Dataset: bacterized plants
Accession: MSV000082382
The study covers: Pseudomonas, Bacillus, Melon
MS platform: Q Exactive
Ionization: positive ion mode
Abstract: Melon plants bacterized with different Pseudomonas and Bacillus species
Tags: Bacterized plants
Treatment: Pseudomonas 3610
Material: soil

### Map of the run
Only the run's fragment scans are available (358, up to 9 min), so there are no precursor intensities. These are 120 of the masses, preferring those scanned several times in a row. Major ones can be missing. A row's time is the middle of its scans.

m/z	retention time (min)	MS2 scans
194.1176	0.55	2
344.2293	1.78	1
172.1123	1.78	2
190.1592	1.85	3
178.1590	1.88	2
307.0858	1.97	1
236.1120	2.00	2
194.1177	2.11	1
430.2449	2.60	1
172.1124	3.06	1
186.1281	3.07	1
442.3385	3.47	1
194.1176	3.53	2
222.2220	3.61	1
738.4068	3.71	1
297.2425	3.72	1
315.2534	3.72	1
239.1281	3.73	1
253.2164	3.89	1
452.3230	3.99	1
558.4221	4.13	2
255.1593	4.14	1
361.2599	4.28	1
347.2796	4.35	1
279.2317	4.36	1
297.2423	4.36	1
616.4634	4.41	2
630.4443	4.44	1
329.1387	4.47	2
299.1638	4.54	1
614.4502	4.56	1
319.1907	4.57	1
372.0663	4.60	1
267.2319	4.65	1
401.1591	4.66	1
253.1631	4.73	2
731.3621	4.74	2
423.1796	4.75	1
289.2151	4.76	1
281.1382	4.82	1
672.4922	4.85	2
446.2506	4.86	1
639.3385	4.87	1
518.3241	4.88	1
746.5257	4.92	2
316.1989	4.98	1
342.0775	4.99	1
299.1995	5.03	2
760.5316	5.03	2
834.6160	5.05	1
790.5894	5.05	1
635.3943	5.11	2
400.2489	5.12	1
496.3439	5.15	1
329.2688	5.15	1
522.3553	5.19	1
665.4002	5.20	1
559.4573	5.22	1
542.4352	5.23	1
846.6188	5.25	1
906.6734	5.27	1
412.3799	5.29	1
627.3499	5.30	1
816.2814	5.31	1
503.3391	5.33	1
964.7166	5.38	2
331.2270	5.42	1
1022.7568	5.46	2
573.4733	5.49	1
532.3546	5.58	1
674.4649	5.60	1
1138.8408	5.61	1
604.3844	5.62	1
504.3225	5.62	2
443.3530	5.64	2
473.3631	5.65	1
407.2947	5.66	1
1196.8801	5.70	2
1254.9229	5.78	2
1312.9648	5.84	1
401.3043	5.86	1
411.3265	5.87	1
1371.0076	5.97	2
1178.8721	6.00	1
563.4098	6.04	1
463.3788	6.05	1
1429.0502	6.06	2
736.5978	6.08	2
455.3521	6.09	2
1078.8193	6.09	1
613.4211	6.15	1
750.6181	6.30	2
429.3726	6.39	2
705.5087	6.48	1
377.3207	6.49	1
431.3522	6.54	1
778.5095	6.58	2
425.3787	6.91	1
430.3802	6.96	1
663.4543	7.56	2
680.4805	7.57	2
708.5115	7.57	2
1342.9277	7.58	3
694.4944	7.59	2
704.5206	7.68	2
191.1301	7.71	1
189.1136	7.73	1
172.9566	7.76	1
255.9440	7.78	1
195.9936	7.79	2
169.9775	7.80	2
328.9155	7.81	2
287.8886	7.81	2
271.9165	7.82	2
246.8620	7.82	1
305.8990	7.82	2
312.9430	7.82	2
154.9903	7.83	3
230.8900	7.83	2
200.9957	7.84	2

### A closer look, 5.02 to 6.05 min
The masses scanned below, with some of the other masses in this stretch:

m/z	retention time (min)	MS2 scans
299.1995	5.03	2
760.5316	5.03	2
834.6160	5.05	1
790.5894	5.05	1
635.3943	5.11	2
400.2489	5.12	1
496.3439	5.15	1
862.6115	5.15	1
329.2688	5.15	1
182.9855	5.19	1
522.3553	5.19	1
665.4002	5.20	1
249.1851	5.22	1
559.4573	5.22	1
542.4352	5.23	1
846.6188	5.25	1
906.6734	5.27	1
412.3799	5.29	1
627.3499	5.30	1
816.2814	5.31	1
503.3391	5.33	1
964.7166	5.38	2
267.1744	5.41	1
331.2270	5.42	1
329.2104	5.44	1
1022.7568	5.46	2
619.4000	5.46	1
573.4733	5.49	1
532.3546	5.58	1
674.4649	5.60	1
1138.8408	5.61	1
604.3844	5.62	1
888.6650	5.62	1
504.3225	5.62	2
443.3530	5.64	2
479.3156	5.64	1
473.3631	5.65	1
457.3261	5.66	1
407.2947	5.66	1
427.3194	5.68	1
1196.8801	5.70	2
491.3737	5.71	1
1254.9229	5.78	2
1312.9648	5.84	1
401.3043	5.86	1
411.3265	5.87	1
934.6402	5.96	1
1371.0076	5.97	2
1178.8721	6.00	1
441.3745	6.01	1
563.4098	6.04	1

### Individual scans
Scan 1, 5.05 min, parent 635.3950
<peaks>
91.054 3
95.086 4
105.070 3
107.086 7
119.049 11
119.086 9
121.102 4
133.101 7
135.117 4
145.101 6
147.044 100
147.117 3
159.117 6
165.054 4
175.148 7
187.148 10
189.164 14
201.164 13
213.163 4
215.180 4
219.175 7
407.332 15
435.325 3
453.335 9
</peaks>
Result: Ion C39H55O7+, likely [M+H]+ of C39H54O7; structure open. Estimated probability 0.98. Class: Prenol lipids.
Candidates for C39H54O7 [M+H]+, with the chance of each:
  3-O-trans-p-coumaroyltormentic acid, CC1CCC2(C(=O)O)CCC3(C)C(=CCC4C5(C)CC(O)C(OC(=O)C=Cc6ccc(O)cc6)C(C)(C)C5CCC43C)C2C1(C)O: 0.17
  3-O-Coumaroylarjunolic acid, CC1(C)CCC2(C(=O)O)CCC3(C)C(=CCC4C5(C)CC(O)C(OC(=O)C=Cc6ccc(O)cc6)C(C)(CO)C5CCC43C)C2C1: 0.04
  CC1(C)CCC2(C(=O)O)CCC3(C)C(=CCC4C5(C)CC(O)C(O)C(C)(COC(=O)C=Cc6ccc(O)cc6)C5CCC43C)C2C1: 0.04
  3-O-Coumaroylasiatic acid, CC1CCC2(C(=O)O)CCC3(C)C(=CCC4C5(C)CC(O)C(OC(=O)C=Cc6ccc(O)cc6)C(C)(CO)C5CCC43C)C2C1C: 0.03
  none of these: 0.72
Fragment ions:
  m/z 453.335 C30H45O3+ (C9H10O4 lost)
  m/z 407.332 C29H43O+
  m/z 219.175 C15H23O+
  m/z 201.164 C15H21+
  m/z 189.164 C14H21+
  m/z 187.148 C14H19+
  m/z 175.148 C13H19+
  m/z 159.117 C12H15+
  m/z 147.044 C9H7O2+
  m/z 145.101 C11H13+
  m/z 133.101 C10H13+
  m/z 119.086 C9H11+
  m/z 119.049 C8H7O+
  m/z 107.086 C8H11+
  m/z 95.086 C7H11+

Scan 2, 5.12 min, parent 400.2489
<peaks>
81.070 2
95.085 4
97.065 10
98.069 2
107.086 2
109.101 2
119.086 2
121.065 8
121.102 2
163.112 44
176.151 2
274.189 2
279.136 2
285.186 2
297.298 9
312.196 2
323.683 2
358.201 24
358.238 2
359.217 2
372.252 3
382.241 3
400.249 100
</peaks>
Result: Ion formula probably C24H34NO4+. Estimated probability 0.73.
Fragment ions:
  m/z 400.249 C24H34NO4+ precursor
  m/z 372.252 C23H34NO3+ (CO lost)
  m/z 358.238 C22H32NO3+ (C2H2O lost)
  m/z 358.201 C21H28NO4+ (C3H6 lost)
  m/z 312.196 C20H26NO2+ (C4H8O2 lost)
  m/z 285.186 C19H25O2+ (C5H9NO2 lost)
  m/z 163.112 C11H15O+
  m/z 121.102 C9H13+
  m/z 121.065 C8H9O+
  m/z 109.101 C8H13+
  m/z 107.086 C8H11+
  m/z 97.065 C6H9O+
  m/z 95.085 C7H11+

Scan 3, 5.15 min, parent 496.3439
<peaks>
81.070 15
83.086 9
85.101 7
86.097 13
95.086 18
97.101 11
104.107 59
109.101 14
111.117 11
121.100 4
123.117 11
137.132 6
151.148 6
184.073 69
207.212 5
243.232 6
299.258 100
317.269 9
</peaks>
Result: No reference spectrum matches. Ranked ion formulas (unconfirmed): C31H46NO4+, score 0.57; C28H50NO4S+, score 0.13. If right, neutral C31H45NO4, [M+H]+. Assuming C31H46NO4+: fragment formulas: 317.269 C18H37O4+, 299.258 C18H35O3+, 243.232 C15H31O2+, 207.212 C15H27+, 151.148 C11H19+, 137.132 C10H17+, 123.117 C9H15+, 121.100 C9H13+, 111.117 C8H15+, 109.101 C8H13+, 104.107 C5H14NO+, 97.101 C7H13+, 95.086 C7H11+, 86.097 C5H12N+, 85.101 C6H13+, 83.086 C6H11+, 81.070 C6H9+.

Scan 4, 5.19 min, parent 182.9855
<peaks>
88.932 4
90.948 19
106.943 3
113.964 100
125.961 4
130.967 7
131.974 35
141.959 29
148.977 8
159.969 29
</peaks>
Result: Likely inorganic or metal-containing ion. Estimated probability 0.80.

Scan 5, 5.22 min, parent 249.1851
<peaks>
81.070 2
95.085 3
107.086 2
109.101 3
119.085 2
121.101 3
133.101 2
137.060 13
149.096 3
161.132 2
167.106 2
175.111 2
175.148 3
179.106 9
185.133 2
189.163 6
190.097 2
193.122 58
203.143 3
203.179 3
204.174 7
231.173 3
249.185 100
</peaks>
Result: Ion formula C16H25O2+; adduct and structure open. Estimated probability 1.00.
Fragment ions:
  m/z 249.185 C16H25O2+ precursor
  m/z 203.179 C15H23+ (CH2O2 lost)
  m/z 203.143 C14H19O+ (C2H6O lost)
  m/z 193.122 C12H17O2+ (C4H8 lost)
  m/z 185.133 C14H17+
  m/z 179.106 C11H15O2+ (C5H10 lost)
  m/z 175.148 C13H19+ (C3H6O2 lost)
  m/z 167.106 C10H15O2+ (C6H10 lost)
  m/z 149.096 C10H13O+ (C6H12O lost)
  m/z 137.060 C8H9O2+ (C8H16 lost)
  m/z 121.101 C9H13+ (C7H12O2 lost)
  m/z 109.101 C8H13+ (C8H12O2 lost)
  m/z 107.086 C8H11+ (C8H14O2 lost)
  m/z 95.085 C7H11+ (C9H14O2 lost)

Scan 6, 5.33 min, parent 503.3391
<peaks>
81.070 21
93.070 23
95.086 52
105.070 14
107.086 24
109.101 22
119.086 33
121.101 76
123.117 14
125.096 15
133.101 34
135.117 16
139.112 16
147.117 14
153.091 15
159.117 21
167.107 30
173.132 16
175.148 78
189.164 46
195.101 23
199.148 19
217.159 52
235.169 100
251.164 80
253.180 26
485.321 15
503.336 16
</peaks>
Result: Ion formula C30H47O6+; adduct and structure open. Estimated probability 1.00.
Fragment ions:
  m/z 503.336 C30H47O6+ precursor
  m/z 253.180 C15H25O3+
  m/z 251.164 C15H23O3+
  m/z 235.169 C15H23O2+
  m/z 217.159 C15H21O+
  m/z 199.148 C15H19+
  m/z 195.101 C11H15O3+
  m/z 189.164 C14H21+
  m/z 175.148 C13H19+
  m/z 173.132 C13H17+
  m/z 167.107 C10H15O2+
  m/z 159.117 C12H15+
  m/z 153.091 C9H13O2+
  m/z 147.117 C11H15+
  m/z 139.112 C9H15O+
  m/z 135.117 C10H15+
  m/z 133.101 C10H13+
  m/z 125.096 C8H13O+
  m/z 123.117 C9H15+
  m/z 121.101 C9H13+
  m/z 119.086 C9H11+
  m/z 109.101 C8H13+
  m/z 107.086 C8H11+
  m/z 105.070 C8H9+
  m/z 95.086 C7H11+
  m/z 93.070 C7H9+
  m/z 81.070 C6H9+

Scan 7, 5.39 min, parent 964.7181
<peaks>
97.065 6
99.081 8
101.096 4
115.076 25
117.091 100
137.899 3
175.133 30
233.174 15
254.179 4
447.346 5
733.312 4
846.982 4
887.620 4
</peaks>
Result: Likely CC(O)COC(C)COC(C)COC(C)COC(C)COC(C)COC(C)COC(C)COC(C)COC(C)COC(C)COC(C)COC(C)COC(C)COC(C)COC(C)CO (C48H98O17, [M+NH4]+). Estimated probability 0.75. Class: Organooxygen compounds.
Candidates for C48H98O17 [M+NH4]+, with the chance of each:
  CC(O)COC(C)COC(C)COC(C)COC(C)COC(C)COC(C)COC(C)COC(C)COC(C)COC(C)COC(C)COC(C)COC(C)COC(C)COC(C)CO: 0.75
  none of these: 0.25
Fragment ions:
  m/z 447.346 C28H47O4+
  m/z 233.174 C12H25O4+
  m/z 175.133 C9H19O3+
  m/z 117.091 C6H13O2+
  m/z 115.076 C6H11O2+
  m/z 99.081 C6H11O+
  m/z 97.065 C6H9O+

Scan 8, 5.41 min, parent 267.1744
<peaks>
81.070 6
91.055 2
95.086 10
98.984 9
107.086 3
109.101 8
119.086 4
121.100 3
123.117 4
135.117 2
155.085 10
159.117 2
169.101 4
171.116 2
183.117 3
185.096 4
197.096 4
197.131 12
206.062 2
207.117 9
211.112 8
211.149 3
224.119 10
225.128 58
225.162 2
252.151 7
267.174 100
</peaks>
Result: Ion formula C19H23O+; adduct and structure open. Estimated probability 1.00.
Fragment ions:
  m/z 267.174 C19H23O+ precursor
  m/z 252.151 C18H20O+•
  m/z 225.128 C16H17O+ (C3H6 lost)
  m/z 224.119 C16H16O+•
  m/z 211.149 C16H19+ (C3H4O lost)
  m/z 211.112 C15H15O+ (C4H8 lost)
  m/z 207.117 C16H15+ (C3H8O lost)
  m/z 197.096 C14H13O+ (C5H10 lost)
  m/z 185.096 C13H13O+ (C6H10 lost)
  m/z 183.117 C14H15+ (C5H8O lost)
  m/z 169.101 C13H13+ (C6H10O lost)
  m/z 155.085 C12H11+ (C7H12O lost)
  m/z 123.117 C9H15+ (C10H8O lost)
  m/z 119.086 C9H11+ (C10H12O lost)
  m/z 109.101 C8H13+ (C11H10O lost)
  m/z 107.086 C8H11+ (C11H12O lost)
  m/z 95.086 C7H11+ (C12H12O lost)
  m/z 81.070 C6H9+ (C13H14O lost)

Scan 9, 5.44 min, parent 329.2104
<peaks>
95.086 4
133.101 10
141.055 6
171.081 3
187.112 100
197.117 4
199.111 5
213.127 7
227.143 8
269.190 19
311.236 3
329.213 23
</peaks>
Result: Ion C21H29O3+, likely [M+H]+ of C21H28O3; structure open. Estimated probability 0.95. Class: Prenol lipids.
Candidates for C21H28O3 [M+H]+, with the chance of each:
  methyl 7-oxodehydroabietate, COC(=O)C1(C)CCCC2(C)c3ccc(C(C)C)cc3C(=O)CC12: 0.49
  COC(=O)C1(C)CCCC2(C)c3cc(O)c(C(C)C)cc3C=CC12: 0.14
  C=C(C)c1cc(O)cc2c1CCC1C(C)(C(=O)OC)CCCC21C: 0.06
  none of these: 0.31
Fragment ions:
  m/z 329.213 C21H29O3+ precursor
  m/z 269.190 C19H25O+ (C2H4O2 lost)
  m/z 227.143 C16H19O+ (C5H10O2 lost)
  m/z 213.127 C15H17O+ (C6H12O2 lost)
  m/z 199.111 C14H15O+ (C7H14O2 lost)
  m/z 197.117 C11H17O3+ (C10H12 lost)
  m/z 187.112 C13H15O+ (C8H14O2 lost)
  m/z 141.055 C7H9O3+ (C14H20 lost)
  m/z 133.101 C10H13+ (C11H16O3 lost)
  m/z 95.086 C7H11+

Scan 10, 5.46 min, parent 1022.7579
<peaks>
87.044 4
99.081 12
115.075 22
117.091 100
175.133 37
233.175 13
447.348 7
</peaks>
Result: Tentatively CC(O)COC(C)COC(C)COC(C)COC(C)COC(C)COC(C)COC(C)COC(C)COC(C)COC(C)COC(C)COC(C)COC(C)COC(C)COC(C)COC(C)CO (C51H104O18, [M+NH4]+). Estimated probability 0.60.
Candidates for C51H104O18 [M+NH4]+, with the chance of each:
  CC(O)COC(C)COC(C)COC(C)COC(C)COC(C)COC(C)COC(C)COC(C)COC(C)COC(C)COC(C)COC(C)COC(C)COC(C)COC(C)COC(C)CO: 0.60
  none of these: 0.40
Fragment ions:
  m/z 447.348 C28H47O4+
  m/z 233.175 C12H25O4+
  m/z 175.133 C9H19O3+
  m/z 117.091 C6H13O2+
  m/z 115.075 C6H11O2+
  m/z 99.081 C6H11O+

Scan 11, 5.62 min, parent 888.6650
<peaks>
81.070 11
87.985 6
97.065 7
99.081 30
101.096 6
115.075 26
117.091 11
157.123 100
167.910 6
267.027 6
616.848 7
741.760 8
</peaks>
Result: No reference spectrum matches. No confident formula. Low-mass fragments fit 157.123 C9H17O2+, 115.075 C6H11O2+, 101.096 C6H13O+, 99.081 C6H11O+, 97.065 C6H9O+, 81.070 C6H9+.

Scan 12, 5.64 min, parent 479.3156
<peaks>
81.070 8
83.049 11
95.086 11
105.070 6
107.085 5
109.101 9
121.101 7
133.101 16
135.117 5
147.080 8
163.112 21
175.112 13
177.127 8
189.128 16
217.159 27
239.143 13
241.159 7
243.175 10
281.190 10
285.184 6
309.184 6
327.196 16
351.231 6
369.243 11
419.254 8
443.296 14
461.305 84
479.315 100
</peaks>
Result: Ion formula C31H43O4+; adduct and structure open. Estimated probability 0.93.
Fragment ions:
  m/z 479.315 C31H43O4+ precursor
  m/z 461.305 C31H41O3+ (H2O lost)
  m/z 443.296 C31H39O2+ (2 H2O lost)
  m/z 369.243 C24H33O3+ (C7H10O lost)
  m/z 351.231 C24H31O2+ (C7H12O2 lost)
  m/z 327.196 C21H27O3+ (C10H16O lost)
  m/z 285.184 C19H25O2+ (C12H18O2 lost)
  m/z 281.190 C20H25O+ (C11H18O3 lost)
  m/z 243.175 C17H23O+
  m/z 241.159 C17H21O+
  m/z 239.143 C17H19O+
  m/z 217.159 C15H21O+
  m/z 189.128 C13H17O+
  m/z 177.127 C12H17O+
  m/z 175.112 C12H15O+
  m/z 163.112 C11H15O+
  m/z 147.080 C10H11O+
  m/z 135.117 C10H15+
  m/z 133.101 C10H13+
  m/z 121.101 C9H13+
  m/z 109.101 C8H13+
  m/z 107.085 C8H11+
  m/z 105.070 C8H9+
  m/z 95.086 C7H11+
  m/z 83.049 C5H7O+
  m/z 81.070 C6H9+

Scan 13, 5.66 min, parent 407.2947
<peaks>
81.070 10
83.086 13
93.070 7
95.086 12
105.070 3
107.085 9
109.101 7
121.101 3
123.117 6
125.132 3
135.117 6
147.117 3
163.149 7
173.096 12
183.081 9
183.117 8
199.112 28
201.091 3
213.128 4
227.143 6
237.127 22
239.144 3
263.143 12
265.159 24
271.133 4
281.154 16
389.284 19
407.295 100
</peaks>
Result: Ion formula C28H39O2+; adduct and structure open. Estimated probability 0.97.
Fragment ions:
  m/z 407.295 C28H39O2+ precursor
  m/z 389.284 C28H37O+ (H2O lost)
  m/z 281.154 C19H21O2+ (C9H18 lost)
  m/z 265.159 C19H21O+ (C9H18O lost)
  m/z 263.143 C19H19O+ (C9H20O lost)
  m/z 239.144 C17H19O+ (C11H20O lost)
  m/z 237.127 C17H17O+ (C11H22O lost)
  m/z 227.143 C16H19O+ (C12H20O lost)
  m/z 213.128 C15H17O+ (C13H22O lost)
  m/z 201.091 C13H13O2+
  m/z 199.112 C14H15O+
  m/z 183.117 C14H15+
  m/z 183.081 C13H11O+
  m/z 173.096 C12H13O+
  m/z 163.149 C12H19+
  m/z 147.117 C11H15+
  m/z 135.117 C10H15+
  m/z 125.132 C9H17+
  m/z 123.117 C9H15+
  m/z 121.101 C9H13+
  m/z 109.101 C8H13+
  m/z 107.085 C8H11+
  m/z 105.070 C8H9+
  m/z 95.086 C7H11+
  m/z 93.070 C7H9+
  m/z 83.086 C6H11+
  m/z 81.070 C6H9+

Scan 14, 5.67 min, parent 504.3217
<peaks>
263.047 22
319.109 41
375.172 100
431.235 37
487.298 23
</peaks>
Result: Tentatively CC(C)(C)c1cc2c(c(C(C)(C)C)c1)OP(=O)(O)Oc1c(cc(C(C)(C)C)cc1C(C)(C)C)C2 (C29H43O4P, [M+NH4]+). Estimated probability 0.63.
Candidates for C29H43O4P [M+NH4]+, with the chance of each:
  CC(C)(C)c1cc2c(c(C(C)(C)C)c1)OP(=O)(O)Oc1c(cc(C(C)(C)C)cc1C(C)(C)C)C2: 0.63
  none of these: 0.37
Fragment ions:
  m/z 487.298 C29H44O4P+ (NH3 lost)
  m/z 431.235 C25H36O4P+ (C4H11N lost)
  m/z 375.172 C21H28O4P+ (C8H19N lost)
  m/z 319.109 C17H20O4P+ (C12H27N lost)
  m/z 263.047 C13H12O4P+

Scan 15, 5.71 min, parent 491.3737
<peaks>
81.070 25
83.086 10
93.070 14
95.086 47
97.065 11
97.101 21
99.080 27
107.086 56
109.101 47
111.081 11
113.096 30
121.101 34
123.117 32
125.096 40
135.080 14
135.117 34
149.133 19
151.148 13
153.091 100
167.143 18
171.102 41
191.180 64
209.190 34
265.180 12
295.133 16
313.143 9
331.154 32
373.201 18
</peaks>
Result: Ion formula C30H51O5+; adduct and structure open. Estimated probability 0.99.
Fragment ions:
  m/z 265.180 C16H25O3+
  m/z 209.190 C14H25O+
  m/z 191.180 C14H23+
  m/z 171.102 C9H15O3+
  m/z 167.143 C11H19O+
  m/z 153.091 C9H13O2+
  m/z 151.148 C11H19+
  m/z 149.133 C11H17+
  m/z 135.117 C10H15+
  m/z 135.080 C9H11O+
  m/z 125.096 C8H13O+
  m/z 123.117 C9H15+
  m/z 121.101 C9H13+
  m/z 113.096 C7H13O+
  m/z 111.081 C7H11O+
  m/z 109.101 C8H13+
  m/z 107.086 C8H11+
  m/z 99.080 C6H11O+
  m/z 97.101 C7H13+
  m/z 97.065 C6H9O+
  m/z 95.086 C7H11+
  m/z 93.070 C7H9+
  m/z 83.086 C6H11+
  m/z 81.070 C6H9+

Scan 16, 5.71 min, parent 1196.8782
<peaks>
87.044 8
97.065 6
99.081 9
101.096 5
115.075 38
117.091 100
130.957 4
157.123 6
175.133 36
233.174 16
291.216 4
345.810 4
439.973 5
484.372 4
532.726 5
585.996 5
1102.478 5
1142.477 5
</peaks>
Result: Ion C60H126NO21+, likely [M+NH4]+ of C60H122O21; structure open. Estimated probability 0.79.
Candidates for C60H122O21 [M+NH4]+, with the chance of each:
  CC(O)COC(C)COC(C)COC(C)COC(C)COC(C)COC(C)COC(C)COC(C)COC(C)COC(C)COC(C)COC(C)COC(C)COC(C)COC(C)COC(C)COC(C)COC(C)COC(C)CO: 0.48
  none of these: 0.52
Fragment ions:
  m/z 291.216 C15H31O5+
  m/z 233.174 C12H25O4+
  m/z 175.133 C9H19O3+
  m/z 157.123 C9H17O2+
  m/z 117.091 C6H13O2+
  m/z 115.075 C6H11O2+
  m/z 101.096 C6H13O+
  m/z 99.081 C6H11O+
  m/z 97.065 C6H9O+
  m/z 87.044 C4H7O2+

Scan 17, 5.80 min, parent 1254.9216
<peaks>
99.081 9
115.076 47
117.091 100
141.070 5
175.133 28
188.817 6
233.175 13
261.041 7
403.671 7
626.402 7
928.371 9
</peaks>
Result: Likely CC(O)COC(C)COC(C)COC(C)COC(C)COC(C)COC(C)COC(C)COC(C)COC(C)COC(C)COC(C)COC(C)COC(C)COC(C)COC(C)COC(C)COC(C)COC(C)COC(C)COC(C)CO (C63H128O22, [M+NH4]+). Estimated probability 0.74.
Candidates for C63H128O22 [M+NH4]+, with the chance of each:
  CC(O)COC(C)COC(C)COC(C)COC(C)COC(C)COC(C)COC(C)COC(C)COC(C)COC(C)COC(C)COC(C)COC(C)COC(C)COC(C)COC(C)COC(C)COC(C)COC(C)COC(C)CO: 0.74
  none of these: 0.26
Fragment ions:
  m/z 233.175 C12H25O4+
  m/z 175.133 C9H19O3+
  m/z 141.070 C11H9+
  m/z 117.091 C6H13O2+
  m/z 115.076 C6H11O2+
  m/z 99.081 C6H11O+

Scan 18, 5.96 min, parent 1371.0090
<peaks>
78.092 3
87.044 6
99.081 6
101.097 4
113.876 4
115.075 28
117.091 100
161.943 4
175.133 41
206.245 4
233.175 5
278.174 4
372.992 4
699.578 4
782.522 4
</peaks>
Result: Tentatively CC(O)COC(C)COC(C)COC(C)COC(C)COC(C)COC(C)COC(C)COC(C)COC(C)COC(C)COC(C)COC(C)COC(C)COC(C)COC(C)COC(C)COC(C)COC(C)COC(C)COC(C)COC(C)COC(C)CO (C69H140O24, [M+NH4]+). Estimated probability 0.70.
Candidates for C69H140O24 [M+NH4]+, with the chance of each:
  CC(O)COC(C)COC(C)COC(C)COC(C)COC(C)COC(C)COC(C)COC(C)COC(C)COC(C)COC(C)COC(C)COC(C)COC(C)COC(C)COC(C)COC(C)COC(C)COC(C)COC(C)COC(C)COC(C)CO: 0.70
  none of these: 0.30
Fragment ions:
  m/z 278.174 C16H24NO3+
  m/z 233.175 C12H25O4+
  m/z 175.133 C9H19O3+
  m/z 117.091 C6H13O2+
  m/z 115.075 C6H11O2+
  m/z 99.081 C6H11O+
  m/z 87.044 C4H7O2+

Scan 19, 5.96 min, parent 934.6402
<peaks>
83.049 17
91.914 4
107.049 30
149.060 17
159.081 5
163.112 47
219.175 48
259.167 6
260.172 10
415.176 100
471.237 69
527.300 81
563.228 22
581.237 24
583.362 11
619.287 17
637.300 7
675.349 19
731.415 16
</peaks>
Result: Likely CC(C)(C)c1cc(CCC(=O)OCC(CO)(COC(=O)CCc2cc(C(C)(C)C)c(O)c(C(C)(C)C)c2)COC(=O)CCc2cc(C(C)(C)C)c(O)c(C(C)(C)C)c2)cc(C(C)(C)C)c1O (C56H84O10, [M+NH4]+). Estimated probability 0.74.
Candidates for C56H84O10 [M+NH4]+, with the chance of each:
  CC(C)(C)c1cc(CCC(=O)OCC(CO)(COC(=O)CCc2cc(C(C)(C)C)c(O)c(C(C)(C)C)c2)COC(=O)CCc2cc(C(C)(C)C)c(O)c(C(C)(C)C)c2)cc(C(C)(C)C)c1O: 0.74
  none of these: 0.26
Fragment ions:
  m/z 637.300 C36H45O10+
  m/z 583.362 C35H51O7+
  m/z 581.237 C32H37O10+
  m/z 527.300 C31H43O7+
  m/z 471.237 C27H35O7+
  m/z 415.176 C23H27O7+
  m/z 219.175 C15H23O+ from *Cc1cc(C(C)(C)C)c(O)c(C(C)(C)C)c1
  m/z 163.112 C11H15O+
  m/z 159.081 C11H11O+
  m/z 149.060 C9H9O2+
  m/z 107.049 C7H7O+ hydroxybenzyl
  m/z 83.049 C5H7O+

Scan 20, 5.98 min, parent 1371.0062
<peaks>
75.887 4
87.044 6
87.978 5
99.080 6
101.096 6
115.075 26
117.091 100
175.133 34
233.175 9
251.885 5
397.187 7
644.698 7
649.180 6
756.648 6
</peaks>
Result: Tentatively CC(O)COC(C)COC(C)COC(C)COC(C)COC(C)COC(C)COC(C)COC(C)COC(C)COC(C)COC(C)COC(C)COC(C)COC(C)COC(C)COC(C)COC(C)COC(C)COC(C)COC(C)COC(C)COC(C)CO (C69H140O24, [M+NH4]+). Estimated probability 0.64.
Candidates for C69H140O24 [M+NH4]+, with the chance of each:
  CC(O)COC(C)COC(C)COC(C)COC(C)COC(C)COC(C)COC(C)COC(C)COC(C)COC(C)COC(C)COC(C)COC(C)COC(C)COC(C)COC(C)COC(C)COC(C)COC(C)COC(C)COC(C)COC(C)CO: 0.64
  none of these: 0.36
Fragment ions:
  m/z 397.187 C20H29O8+
  m/z 233.175 C12H25O4+
  m/z 175.133 C9H19O3+
  m/z 117.091 C6H13O2+
  m/z 115.075 C6H11O2+
  m/z 101.096 C6H13O+
  m/z 99.080 C6H11O+
  m/z 87.044 C4H7O2+

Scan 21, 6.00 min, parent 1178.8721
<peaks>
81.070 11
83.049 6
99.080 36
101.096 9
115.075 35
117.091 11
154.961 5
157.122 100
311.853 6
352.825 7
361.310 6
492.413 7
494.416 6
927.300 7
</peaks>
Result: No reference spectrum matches. No confident formula. Low-mass fragments fit 157.122 C9H17O2+, 117.091 C6H13O2+, 115.075 C6H11O2+, 101.096 C6H13O+, 99.080 C6H11O+, 83.049 C5H7O+, 81.070 C6H9+.

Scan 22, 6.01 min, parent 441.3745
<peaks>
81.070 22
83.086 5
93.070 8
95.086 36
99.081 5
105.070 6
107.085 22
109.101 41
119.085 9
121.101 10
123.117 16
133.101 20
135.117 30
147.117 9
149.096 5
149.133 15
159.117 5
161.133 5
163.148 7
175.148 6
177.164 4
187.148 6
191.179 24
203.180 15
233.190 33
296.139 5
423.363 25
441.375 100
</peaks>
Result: Ion formula C30H49O2+; adduct and structure open. Estimated probability 1.00. Class: Prenol lipids.
Fragment ions:
  m/z 441.375 C30H49O2+ precursor
  m/z 423.363 C30H47O+ (H2O lost)
  m/z 233.190 C16H25O+
  m/z 203.180 C15H23+
  m/z 191.179 C14H23+
  m/z 187.148 C14H19+
  m/z 177.164 C13H21+
  m/z 175.148 C13H19+
  m/z 163.148 C12H19+
  m/z 161.133 C12H17+
  m/z 159.117 C12H15+
  m/z 149.133 C11H17+
  m/z 149.096 C10H13O+
  m/z 147.117 C11H15+
  m/z 135.117 C10H15+
  m/z 133.101 C10H13+
  m/z 123.117 C9H15+
  m/z 121.101 C9H13+
  m/z 119.085 C9H11+
  m/z 109.101 C8H13+
  m/z 107.085 C8H11+
  m/z 105.070 C8H9+
  m/z 99.081 C6H11O+
  m/z 95.086 C7H11+
  m/z 93.070 C7H9+
  m/z 83.086 C6H11+
  m/z 81.070 C6H9+

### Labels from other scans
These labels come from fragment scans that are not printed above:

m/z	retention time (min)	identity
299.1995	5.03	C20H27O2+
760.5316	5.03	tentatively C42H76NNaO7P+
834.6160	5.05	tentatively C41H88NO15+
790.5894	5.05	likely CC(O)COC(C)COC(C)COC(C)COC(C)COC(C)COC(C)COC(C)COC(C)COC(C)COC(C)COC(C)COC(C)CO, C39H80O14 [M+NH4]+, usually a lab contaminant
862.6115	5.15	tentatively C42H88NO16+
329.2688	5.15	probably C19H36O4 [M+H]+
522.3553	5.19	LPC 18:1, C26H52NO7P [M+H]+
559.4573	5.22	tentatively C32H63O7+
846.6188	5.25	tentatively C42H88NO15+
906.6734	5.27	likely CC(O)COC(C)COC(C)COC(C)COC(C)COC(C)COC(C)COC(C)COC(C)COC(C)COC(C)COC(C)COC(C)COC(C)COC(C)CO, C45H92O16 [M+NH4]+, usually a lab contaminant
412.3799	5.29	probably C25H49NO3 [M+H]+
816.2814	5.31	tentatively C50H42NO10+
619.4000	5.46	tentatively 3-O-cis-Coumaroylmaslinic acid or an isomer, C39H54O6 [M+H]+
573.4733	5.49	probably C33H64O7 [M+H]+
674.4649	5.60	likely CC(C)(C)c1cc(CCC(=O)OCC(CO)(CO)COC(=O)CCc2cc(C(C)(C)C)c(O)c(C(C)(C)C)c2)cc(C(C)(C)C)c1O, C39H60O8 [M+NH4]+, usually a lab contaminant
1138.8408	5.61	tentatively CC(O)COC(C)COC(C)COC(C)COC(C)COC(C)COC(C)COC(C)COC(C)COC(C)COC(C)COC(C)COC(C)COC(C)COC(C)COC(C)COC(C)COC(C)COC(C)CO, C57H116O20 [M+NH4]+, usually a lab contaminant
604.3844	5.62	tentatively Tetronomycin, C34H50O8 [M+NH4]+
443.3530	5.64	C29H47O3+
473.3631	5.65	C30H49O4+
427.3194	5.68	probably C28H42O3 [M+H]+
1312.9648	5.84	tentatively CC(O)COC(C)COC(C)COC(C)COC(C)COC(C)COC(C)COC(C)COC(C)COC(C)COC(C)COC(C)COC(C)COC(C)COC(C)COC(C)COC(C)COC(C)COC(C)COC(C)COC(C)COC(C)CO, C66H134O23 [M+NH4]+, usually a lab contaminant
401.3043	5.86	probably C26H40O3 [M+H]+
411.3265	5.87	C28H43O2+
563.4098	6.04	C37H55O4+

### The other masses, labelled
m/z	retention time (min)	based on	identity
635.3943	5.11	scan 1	probably C39H54O7 [M+H]+
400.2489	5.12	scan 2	tentatively C24H34NO4+
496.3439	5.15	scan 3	unassigned
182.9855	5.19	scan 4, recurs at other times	probably an inorganic or metal-containing ion (perhaps background, or a peak's tail)
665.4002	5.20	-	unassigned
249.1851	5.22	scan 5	C16H25O2+
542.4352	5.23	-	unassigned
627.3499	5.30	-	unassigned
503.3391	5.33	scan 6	C30H47O6+
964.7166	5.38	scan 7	likely CC(O)COC(C)COC(C)COC(C)COC(C)COC(C)COC(C)COC(C)COC(C)COC(C)COC(C)COC(C)COC(C)COC(C)COC(C)COC(C)CO, C48H98O17 [M+NH4]+, usually a lab contaminant
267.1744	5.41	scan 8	C19H23O+
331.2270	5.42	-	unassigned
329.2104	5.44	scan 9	probably C21H28O3 [M+H]+
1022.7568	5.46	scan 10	tentatively CC(O)COC(C)COC(C)COC(C)COC(C)COC(C)COC(C)COC(C)COC(C)COC(C)COC(C)COC(C)COC(C)COC(C)COC(C)COC(C)COC(C)CO, C51H104O18 [M+NH4]+, usually a lab contaminant
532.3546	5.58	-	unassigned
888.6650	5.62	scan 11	unassigned
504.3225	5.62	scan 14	tentatively CC(C)(C)c1cc2c(c(C(C)(C)C)c1)OP(=O)(O)Oc1c(cc(C(C)(C)C)cc1C(C)(C)C)C2, C29H43O4P [M+NH4]+, usually a lab contaminant
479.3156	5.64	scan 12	C31H43O4+
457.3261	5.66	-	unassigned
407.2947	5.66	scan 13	C28H39O2+
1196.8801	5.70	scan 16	probably C60H122O21 [M+NH4]+
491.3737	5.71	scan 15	C30H51O5+
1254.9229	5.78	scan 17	likely CC(O)COC(C)COC(C)COC(C)COC(C)COC(C)COC(C)COC(C)COC(C)COC(C)COC(C)COC(C)COC(C)COC(C)COC(C)COC(C)COC(C)COC(C)COC(C)COC(C)COC(C)CO, C63H128O22 [M+NH4]+, usually a lab contaminant
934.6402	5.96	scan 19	likely CC(C)(C)c1cc(CCC(=O)OCC(CO)(COC(=O)CCc2cc(C(C)(C)C)c(O)c(C(C)(C)C)c2)COC(=O)CCc2cc(C(C)(C)C)c(O)c(C(C)(C)C)c2)cc(C(C)(C)C)c1O, C56H84O10 [M+NH4]+, usually a lab contaminant
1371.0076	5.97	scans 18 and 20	tentatively CC(O)COC(C)COC(C)COC(C)COC(C)COC(C)COC(C)COC(C)COC(C)COC(C)COC(C)COC(C)COC(C)COC(C)COC(C)COC(C)COC(C)COC(C)COC(C)COC(C)COC(C)COC(C)COC(C)CO, C69H140O24 [M+NH4]+, usually a lab contaminant
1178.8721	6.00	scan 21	unassigned
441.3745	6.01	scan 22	C30H49O2+